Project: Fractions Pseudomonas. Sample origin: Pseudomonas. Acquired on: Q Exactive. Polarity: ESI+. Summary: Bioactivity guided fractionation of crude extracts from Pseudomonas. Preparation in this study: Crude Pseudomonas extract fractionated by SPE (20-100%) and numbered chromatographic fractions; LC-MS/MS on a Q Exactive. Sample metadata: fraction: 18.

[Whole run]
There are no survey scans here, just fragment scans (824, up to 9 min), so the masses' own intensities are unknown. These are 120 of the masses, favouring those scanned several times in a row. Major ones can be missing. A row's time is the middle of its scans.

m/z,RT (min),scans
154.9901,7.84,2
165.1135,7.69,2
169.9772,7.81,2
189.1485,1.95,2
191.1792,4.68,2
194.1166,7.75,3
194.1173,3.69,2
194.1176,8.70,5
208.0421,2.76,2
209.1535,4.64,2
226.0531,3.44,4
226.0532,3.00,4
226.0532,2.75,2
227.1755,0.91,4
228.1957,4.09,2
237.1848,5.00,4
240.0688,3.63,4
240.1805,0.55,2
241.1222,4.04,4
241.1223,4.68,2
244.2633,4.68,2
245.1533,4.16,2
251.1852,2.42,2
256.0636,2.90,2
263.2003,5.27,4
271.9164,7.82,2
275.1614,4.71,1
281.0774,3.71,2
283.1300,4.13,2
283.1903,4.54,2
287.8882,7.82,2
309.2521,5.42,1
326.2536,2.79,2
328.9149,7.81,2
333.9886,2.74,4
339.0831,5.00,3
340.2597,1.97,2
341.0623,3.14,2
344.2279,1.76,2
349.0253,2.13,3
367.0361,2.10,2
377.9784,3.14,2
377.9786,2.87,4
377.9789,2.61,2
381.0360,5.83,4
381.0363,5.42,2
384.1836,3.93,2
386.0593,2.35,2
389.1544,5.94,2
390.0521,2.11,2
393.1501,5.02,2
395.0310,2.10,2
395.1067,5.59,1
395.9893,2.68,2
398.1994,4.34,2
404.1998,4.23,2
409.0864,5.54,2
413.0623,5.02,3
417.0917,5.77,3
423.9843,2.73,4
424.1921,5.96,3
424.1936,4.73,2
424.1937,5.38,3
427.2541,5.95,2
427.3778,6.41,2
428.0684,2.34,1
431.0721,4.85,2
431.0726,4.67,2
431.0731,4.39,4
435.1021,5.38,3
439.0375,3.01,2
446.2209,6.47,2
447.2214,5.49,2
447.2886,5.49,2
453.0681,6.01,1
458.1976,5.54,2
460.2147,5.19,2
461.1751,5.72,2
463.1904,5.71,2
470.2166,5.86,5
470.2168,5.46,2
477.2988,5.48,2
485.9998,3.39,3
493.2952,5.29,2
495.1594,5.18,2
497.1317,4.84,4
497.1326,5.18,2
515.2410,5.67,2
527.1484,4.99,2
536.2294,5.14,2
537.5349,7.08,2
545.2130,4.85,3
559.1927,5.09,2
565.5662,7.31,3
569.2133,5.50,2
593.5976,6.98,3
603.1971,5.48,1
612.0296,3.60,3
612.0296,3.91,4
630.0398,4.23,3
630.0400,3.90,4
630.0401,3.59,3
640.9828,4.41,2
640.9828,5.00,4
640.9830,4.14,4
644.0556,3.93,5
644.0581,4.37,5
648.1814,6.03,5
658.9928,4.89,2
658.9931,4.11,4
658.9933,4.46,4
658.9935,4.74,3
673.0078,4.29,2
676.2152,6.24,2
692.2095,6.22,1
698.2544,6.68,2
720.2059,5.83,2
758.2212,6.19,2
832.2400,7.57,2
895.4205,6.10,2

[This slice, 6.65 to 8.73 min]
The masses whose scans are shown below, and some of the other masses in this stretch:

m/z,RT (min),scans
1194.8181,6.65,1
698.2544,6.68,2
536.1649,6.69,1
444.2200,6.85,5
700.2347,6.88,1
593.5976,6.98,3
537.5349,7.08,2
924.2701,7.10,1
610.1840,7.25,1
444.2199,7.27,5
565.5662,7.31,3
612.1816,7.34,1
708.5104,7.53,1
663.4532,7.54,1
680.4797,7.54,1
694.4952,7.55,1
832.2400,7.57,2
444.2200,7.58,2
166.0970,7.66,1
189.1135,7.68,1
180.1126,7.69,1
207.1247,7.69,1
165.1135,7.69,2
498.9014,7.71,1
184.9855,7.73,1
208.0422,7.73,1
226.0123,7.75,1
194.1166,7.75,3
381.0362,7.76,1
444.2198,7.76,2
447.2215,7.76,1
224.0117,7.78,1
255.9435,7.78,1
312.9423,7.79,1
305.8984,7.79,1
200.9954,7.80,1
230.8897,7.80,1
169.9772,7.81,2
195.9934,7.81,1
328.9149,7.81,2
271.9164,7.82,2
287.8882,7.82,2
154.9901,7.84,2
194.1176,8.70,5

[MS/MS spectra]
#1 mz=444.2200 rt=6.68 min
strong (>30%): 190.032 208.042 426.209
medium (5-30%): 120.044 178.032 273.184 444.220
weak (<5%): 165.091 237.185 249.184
Likely formula C25H33NO4S ([M+H]+, ion C25H34NO4S+).
Peaks:
m/z 444.220 C25H34NO4S+ precursor
m/z 426.209 C25H32NO3S+
m/z 273.184 C18H25O2+
m/z 208.042 C10H10NO2S+
m/z 190.032 C10H8NOS+
m/z 178.032 C9H8NOS+
m/z 120.044 C7H6NO+

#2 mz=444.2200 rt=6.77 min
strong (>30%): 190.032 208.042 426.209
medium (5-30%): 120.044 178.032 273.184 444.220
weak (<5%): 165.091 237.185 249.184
Likely formula C25H33NO4S ([M+H]+, ion C25H34NO4S+).
Peaks:
m/z 444.220 C25H34NO4S+ precursor
m/z 426.209 C25H32NO3S+
m/z 273.184 C18H25O2+
m/z 208.042 C10H10NO2S+
m/z 190.032 C10H8NOS+
m/z 178.032 C9H8NOS+
m/z 120.044 C7H6NO+

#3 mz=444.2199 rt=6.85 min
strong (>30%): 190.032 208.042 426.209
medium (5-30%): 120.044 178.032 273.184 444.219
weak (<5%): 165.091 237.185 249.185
Likely formula C25H33NO4S ([M+H]+, ion C25H34NO4S+).
Peaks:
m/z 444.219 C25H34NO4S+ precursor
m/z 426.209 C25H32NO3S+
m/z 273.184 C18H25O2+
m/z 208.042 C10H10NO2S+
m/z 190.032 C10H8NOS+
m/z 178.032 C9H8NOS+
m/z 120.044 C7H6NO+

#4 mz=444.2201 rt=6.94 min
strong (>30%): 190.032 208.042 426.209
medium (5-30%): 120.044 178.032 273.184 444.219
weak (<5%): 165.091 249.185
Likely formula C25H33NO4S ([M+H]+, ion C25H34NO4S+).
Peaks:
m/z 444.219 C25H34NO4S+ precursor
m/z 426.209 C25H32NO3S+
m/z 273.184 C18H25O2+
m/z 208.042 C10H10NO2S+
m/z 190.032 C10H8NOS+
m/z 178.032 C9H8NOS+
m/z 120.044 C7H6NO+

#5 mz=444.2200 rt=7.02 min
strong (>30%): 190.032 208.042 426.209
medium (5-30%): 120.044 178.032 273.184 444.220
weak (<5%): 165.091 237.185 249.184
Likely formula C25H33NO4S ([M+H]+, ion C25H34NO4S+).
Peaks:
m/z 444.220 C25H34NO4S+ precursor
m/z 426.209 C25H32NO3S+
m/z 273.184 C18H25O2+
m/z 208.042 C10H10NO2S+
m/z 190.032 C10H8NOS+
m/z 178.032 C9H8NOS+
m/z 120.044 C7H6NO+

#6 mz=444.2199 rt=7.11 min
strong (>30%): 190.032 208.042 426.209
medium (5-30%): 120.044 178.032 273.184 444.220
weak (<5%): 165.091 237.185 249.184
Likely formula C25H33NO4S ([M+H]+, ion C25H34NO4S+).
Peaks:
m/z 444.220 C25H34NO4S+ precursor
m/z 426.209 C25H32NO3S+
m/z 273.184 C18H25O2+
m/z 208.042 C10H10NO2S+
m/z 190.032 C10H8NOS+
m/z 178.032 C9H8NOS+
m/z 120.044 C7H6NO+

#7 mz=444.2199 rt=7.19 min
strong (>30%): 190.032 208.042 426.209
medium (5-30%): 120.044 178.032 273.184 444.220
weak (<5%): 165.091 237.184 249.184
Likely formula C25H33NO4S ([M+H]+, ion C25H34NO4S+).
Peaks:
m/z 444.220 C25H34NO4S+ precursor
m/z 426.209 C25H32NO3S+
m/z 273.184 C18H25O2+
m/z 208.042 C10H10NO2S+
m/z 190.032 C10H8NOS+
m/z 178.032 C9H8NOS+
m/z 120.044 C7H6NO+

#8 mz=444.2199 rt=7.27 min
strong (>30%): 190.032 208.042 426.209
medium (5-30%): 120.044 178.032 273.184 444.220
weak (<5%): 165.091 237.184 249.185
Likely formula C25H33NO4S ([M+H]+, ion C25H34NO4S+).
Peaks:
m/z 444.220 C25H34NO4S+ precursor
m/z 426.209 C25H32NO3S+
m/z 273.184 C18H25O2+
m/z 208.042 C10H10NO2S+
m/z 190.032 C10H8NOS+
m/z 178.032 C9H8NOS+
m/z 120.044 C7H6NO+

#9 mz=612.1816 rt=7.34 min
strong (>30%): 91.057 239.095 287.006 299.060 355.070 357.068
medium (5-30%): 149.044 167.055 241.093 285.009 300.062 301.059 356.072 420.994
By mass alone: 149.044 C5H9O5+.

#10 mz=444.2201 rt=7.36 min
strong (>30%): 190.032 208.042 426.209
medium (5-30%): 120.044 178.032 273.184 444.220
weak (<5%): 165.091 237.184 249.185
Likely formula C25H33NO4S ([M+H]+, ion C25H34NO4S+).
Peaks:
m/z 444.220 C25H34NO4S+ precursor
m/z 426.209 C25H32NO3S+
m/z 273.184 C18H25O2+
m/z 208.042 C10H10NO2S+
m/z 190.032 C10H8NOS+
m/z 178.032 C9H8NOS+
m/z 120.044 C7H6NO+

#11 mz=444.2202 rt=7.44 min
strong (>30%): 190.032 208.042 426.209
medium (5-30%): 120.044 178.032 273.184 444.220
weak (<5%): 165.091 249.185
Likely formula C25H33NO4S ([M+H]+, ion C25H34NO4S+).
Peaks:
m/z 444.220 C25H34NO4S+ precursor
m/z 426.209 C25H32NO3S+
m/z 273.184 C18H25O2+
m/z 208.042 C10H10NO2S+
m/z 190.032 C10H8NOS+
m/z 178.032 C9H8NOS+
m/z 120.044 C7H6NO+

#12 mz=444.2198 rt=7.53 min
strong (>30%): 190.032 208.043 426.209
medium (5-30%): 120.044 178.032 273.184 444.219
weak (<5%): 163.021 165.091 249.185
Likely formula C25H33NO4S ([M+H]+, ion C25H34NO4S+).
Peaks:
m/z 444.219 C25H34NO4S+ precursor
m/z 426.209 C25H32NO3S+
m/z 273.184 C18H25O2+
m/z 208.043 C10H10NO2S+
m/z 190.032 C10H8NOS+
m/z 178.032 C9H8NOS+
m/z 120.044 C7H6NO+

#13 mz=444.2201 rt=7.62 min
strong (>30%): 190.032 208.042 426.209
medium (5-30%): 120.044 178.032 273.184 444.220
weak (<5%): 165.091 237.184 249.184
Likely formula C25H33NO4S ([M+H]+, ion C25H34NO4S+).
Peaks:
m/z 444.220 C25H34NO4S+ precursor
m/z 426.209 C25H32NO3S+
m/z 273.184 C18H25O2+
m/z 208.042 C10H10NO2S+
m/z 190.032 C10H8NOS+
m/z 178.032 C9H8NOS+
m/z 120.044 C7H6NO+

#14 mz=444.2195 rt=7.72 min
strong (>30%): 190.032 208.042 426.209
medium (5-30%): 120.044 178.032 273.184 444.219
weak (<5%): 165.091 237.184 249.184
Likely formula C25H33NO4S ([M+H]+, ion C25H34NO4S+).
Peaks:
m/z 444.219 C25H34NO4S+ precursor
m/z 426.209 C25H32NO3S+
m/z 273.184 C18H25O2+
m/z 208.042 C10H10NO2S+
m/z 190.032 C10H8NOS+
m/z 178.032 C9H8NOS+
m/z 120.044 C7H6NO+

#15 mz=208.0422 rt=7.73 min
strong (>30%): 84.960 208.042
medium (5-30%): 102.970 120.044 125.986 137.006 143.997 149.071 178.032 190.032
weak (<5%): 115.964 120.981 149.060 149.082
Reads as calcium adduct ion (CaC4H14N3O2S+).

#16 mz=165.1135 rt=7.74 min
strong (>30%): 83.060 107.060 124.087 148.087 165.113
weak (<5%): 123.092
Composition C8H13N4+; not identified further.
Peaks:
m/z 165.113 C8H13N4+ precursor
m/z 148.087 C8H10N3+
m/z 124.087 C6H10N3+
m/z 107.060 C6H7N2+
m/z 83.060 C4H7N2+

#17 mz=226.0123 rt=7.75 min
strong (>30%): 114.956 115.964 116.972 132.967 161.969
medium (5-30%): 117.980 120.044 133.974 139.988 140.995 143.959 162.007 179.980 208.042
Reads as inorganic or metal-containing ion.

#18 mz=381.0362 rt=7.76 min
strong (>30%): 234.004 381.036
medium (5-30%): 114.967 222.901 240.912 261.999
Ion formula probably C19H13N2O3S2+.
Peaks:
m/z 381.036 C19H13N2O3S2+ precursor
m/z 261.999 C12H8NO2S2+
m/z 234.004 C11H8NOS2+
m/z 114.967 C4H3S2+

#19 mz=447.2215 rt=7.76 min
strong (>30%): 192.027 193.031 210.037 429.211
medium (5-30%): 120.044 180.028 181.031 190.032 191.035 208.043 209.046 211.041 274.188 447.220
Precursor loses H2O to 429.211. Ranked ion formulas (unconfirmed): C20H32N4NaO6+ 0.18.

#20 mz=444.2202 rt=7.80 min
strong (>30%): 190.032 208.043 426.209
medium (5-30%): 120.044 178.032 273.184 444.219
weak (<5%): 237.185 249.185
Likely formula C25H33NO4S ([M+H]+, ion C25H34NO4S+).
Peaks:
m/z 444.219 C25H34NO4S+ precursor
m/z 426.209 C25H32NO3S+
m/z 273.184 C18H25O2+
m/z 208.043 C10H10NO2S+
m/z 190.032 C10H8NOS+
m/z 178.032 C9H8NOS+
m/z 120.044 C7H6NO+

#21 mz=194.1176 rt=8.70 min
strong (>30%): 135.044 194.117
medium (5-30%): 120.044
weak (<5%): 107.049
Likely formula C11H15NO2 ([M+H]+, ion C11H16NO2+).
Candidates for C11H15NO2 [M+H]+, with the chance of each:
CNC(C)Cc1cccc(C(=O)O)c1 (in silico), p=0.10
1,3-Benzodioxolylbutanamine, CCC(N)Cc1ccc2c(c1)OCO2, p=0.07
something else, p=0.83
Peaks:
m/z 194.117 C11H16NO2+ precursor
m/z 135.044 C8H7O2+
m/z 120.044 C7H6NO+
m/z 107.049 C7H7O+

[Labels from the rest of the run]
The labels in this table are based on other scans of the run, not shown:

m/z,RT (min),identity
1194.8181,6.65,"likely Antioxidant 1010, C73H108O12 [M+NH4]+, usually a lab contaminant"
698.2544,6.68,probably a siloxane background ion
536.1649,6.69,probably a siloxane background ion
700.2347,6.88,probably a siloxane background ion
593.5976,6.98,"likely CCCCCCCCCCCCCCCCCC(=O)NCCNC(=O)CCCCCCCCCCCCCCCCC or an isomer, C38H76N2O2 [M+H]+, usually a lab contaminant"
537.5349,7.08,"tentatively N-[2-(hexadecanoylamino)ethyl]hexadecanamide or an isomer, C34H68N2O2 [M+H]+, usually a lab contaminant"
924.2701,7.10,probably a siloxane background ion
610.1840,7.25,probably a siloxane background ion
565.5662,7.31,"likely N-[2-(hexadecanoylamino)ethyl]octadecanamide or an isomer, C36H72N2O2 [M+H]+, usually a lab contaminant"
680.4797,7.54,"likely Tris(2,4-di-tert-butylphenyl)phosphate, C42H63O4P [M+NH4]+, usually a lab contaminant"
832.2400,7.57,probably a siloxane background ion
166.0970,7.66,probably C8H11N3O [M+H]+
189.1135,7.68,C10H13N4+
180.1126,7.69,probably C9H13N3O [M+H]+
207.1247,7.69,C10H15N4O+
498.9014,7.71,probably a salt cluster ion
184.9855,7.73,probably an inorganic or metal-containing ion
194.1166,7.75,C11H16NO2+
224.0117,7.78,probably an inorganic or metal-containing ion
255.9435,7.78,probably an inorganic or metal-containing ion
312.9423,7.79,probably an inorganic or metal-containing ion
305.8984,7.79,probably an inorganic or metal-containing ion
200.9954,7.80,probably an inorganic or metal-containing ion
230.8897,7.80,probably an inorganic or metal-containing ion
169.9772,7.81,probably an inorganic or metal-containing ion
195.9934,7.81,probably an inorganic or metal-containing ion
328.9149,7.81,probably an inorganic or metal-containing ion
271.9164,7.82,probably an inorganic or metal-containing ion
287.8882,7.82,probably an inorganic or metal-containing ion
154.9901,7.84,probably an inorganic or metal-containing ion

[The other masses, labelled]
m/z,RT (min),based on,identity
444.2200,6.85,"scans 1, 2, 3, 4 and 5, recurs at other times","probably C25H33NO4S [M+H]+ (perhaps background, or a peak's tail)"
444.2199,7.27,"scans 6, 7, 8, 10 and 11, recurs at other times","probably C25H33NO4S [M+H]+ (perhaps background, or a peak's tail)"
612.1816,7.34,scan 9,not assigned
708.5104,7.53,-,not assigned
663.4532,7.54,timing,"probably [M+H]+ of the molecule that gives 680.4797 (likely Tris(2,4-di-tert-butylphenyl)phosphate), usually a lab contaminant"
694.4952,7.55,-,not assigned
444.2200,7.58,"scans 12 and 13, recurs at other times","probably C25H33NO4S [M+H]+ (perhaps background, or a peak's tail)"
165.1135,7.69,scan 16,C8H13N4+
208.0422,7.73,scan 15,probably a calcium adduct ion
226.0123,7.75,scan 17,probably an inorganic or metal-containing ion
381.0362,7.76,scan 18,tentatively C19H13N2O3S2+
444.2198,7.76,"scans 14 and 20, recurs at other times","probably C25H33NO4S [M+H]+ (perhaps background, or a peak's tail)"
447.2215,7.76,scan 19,not assigned
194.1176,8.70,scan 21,probably C11H15NO2 [M+H]+

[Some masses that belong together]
- At 7.54 min, 2 masses probably come from one molecule, likely Tris(2,4-di-tert-butylphenyl)phosphate (C42H63O4P), usually a lab contaminant: 680.4797 [M+NH4]+ and 663.4532 [M+H]+.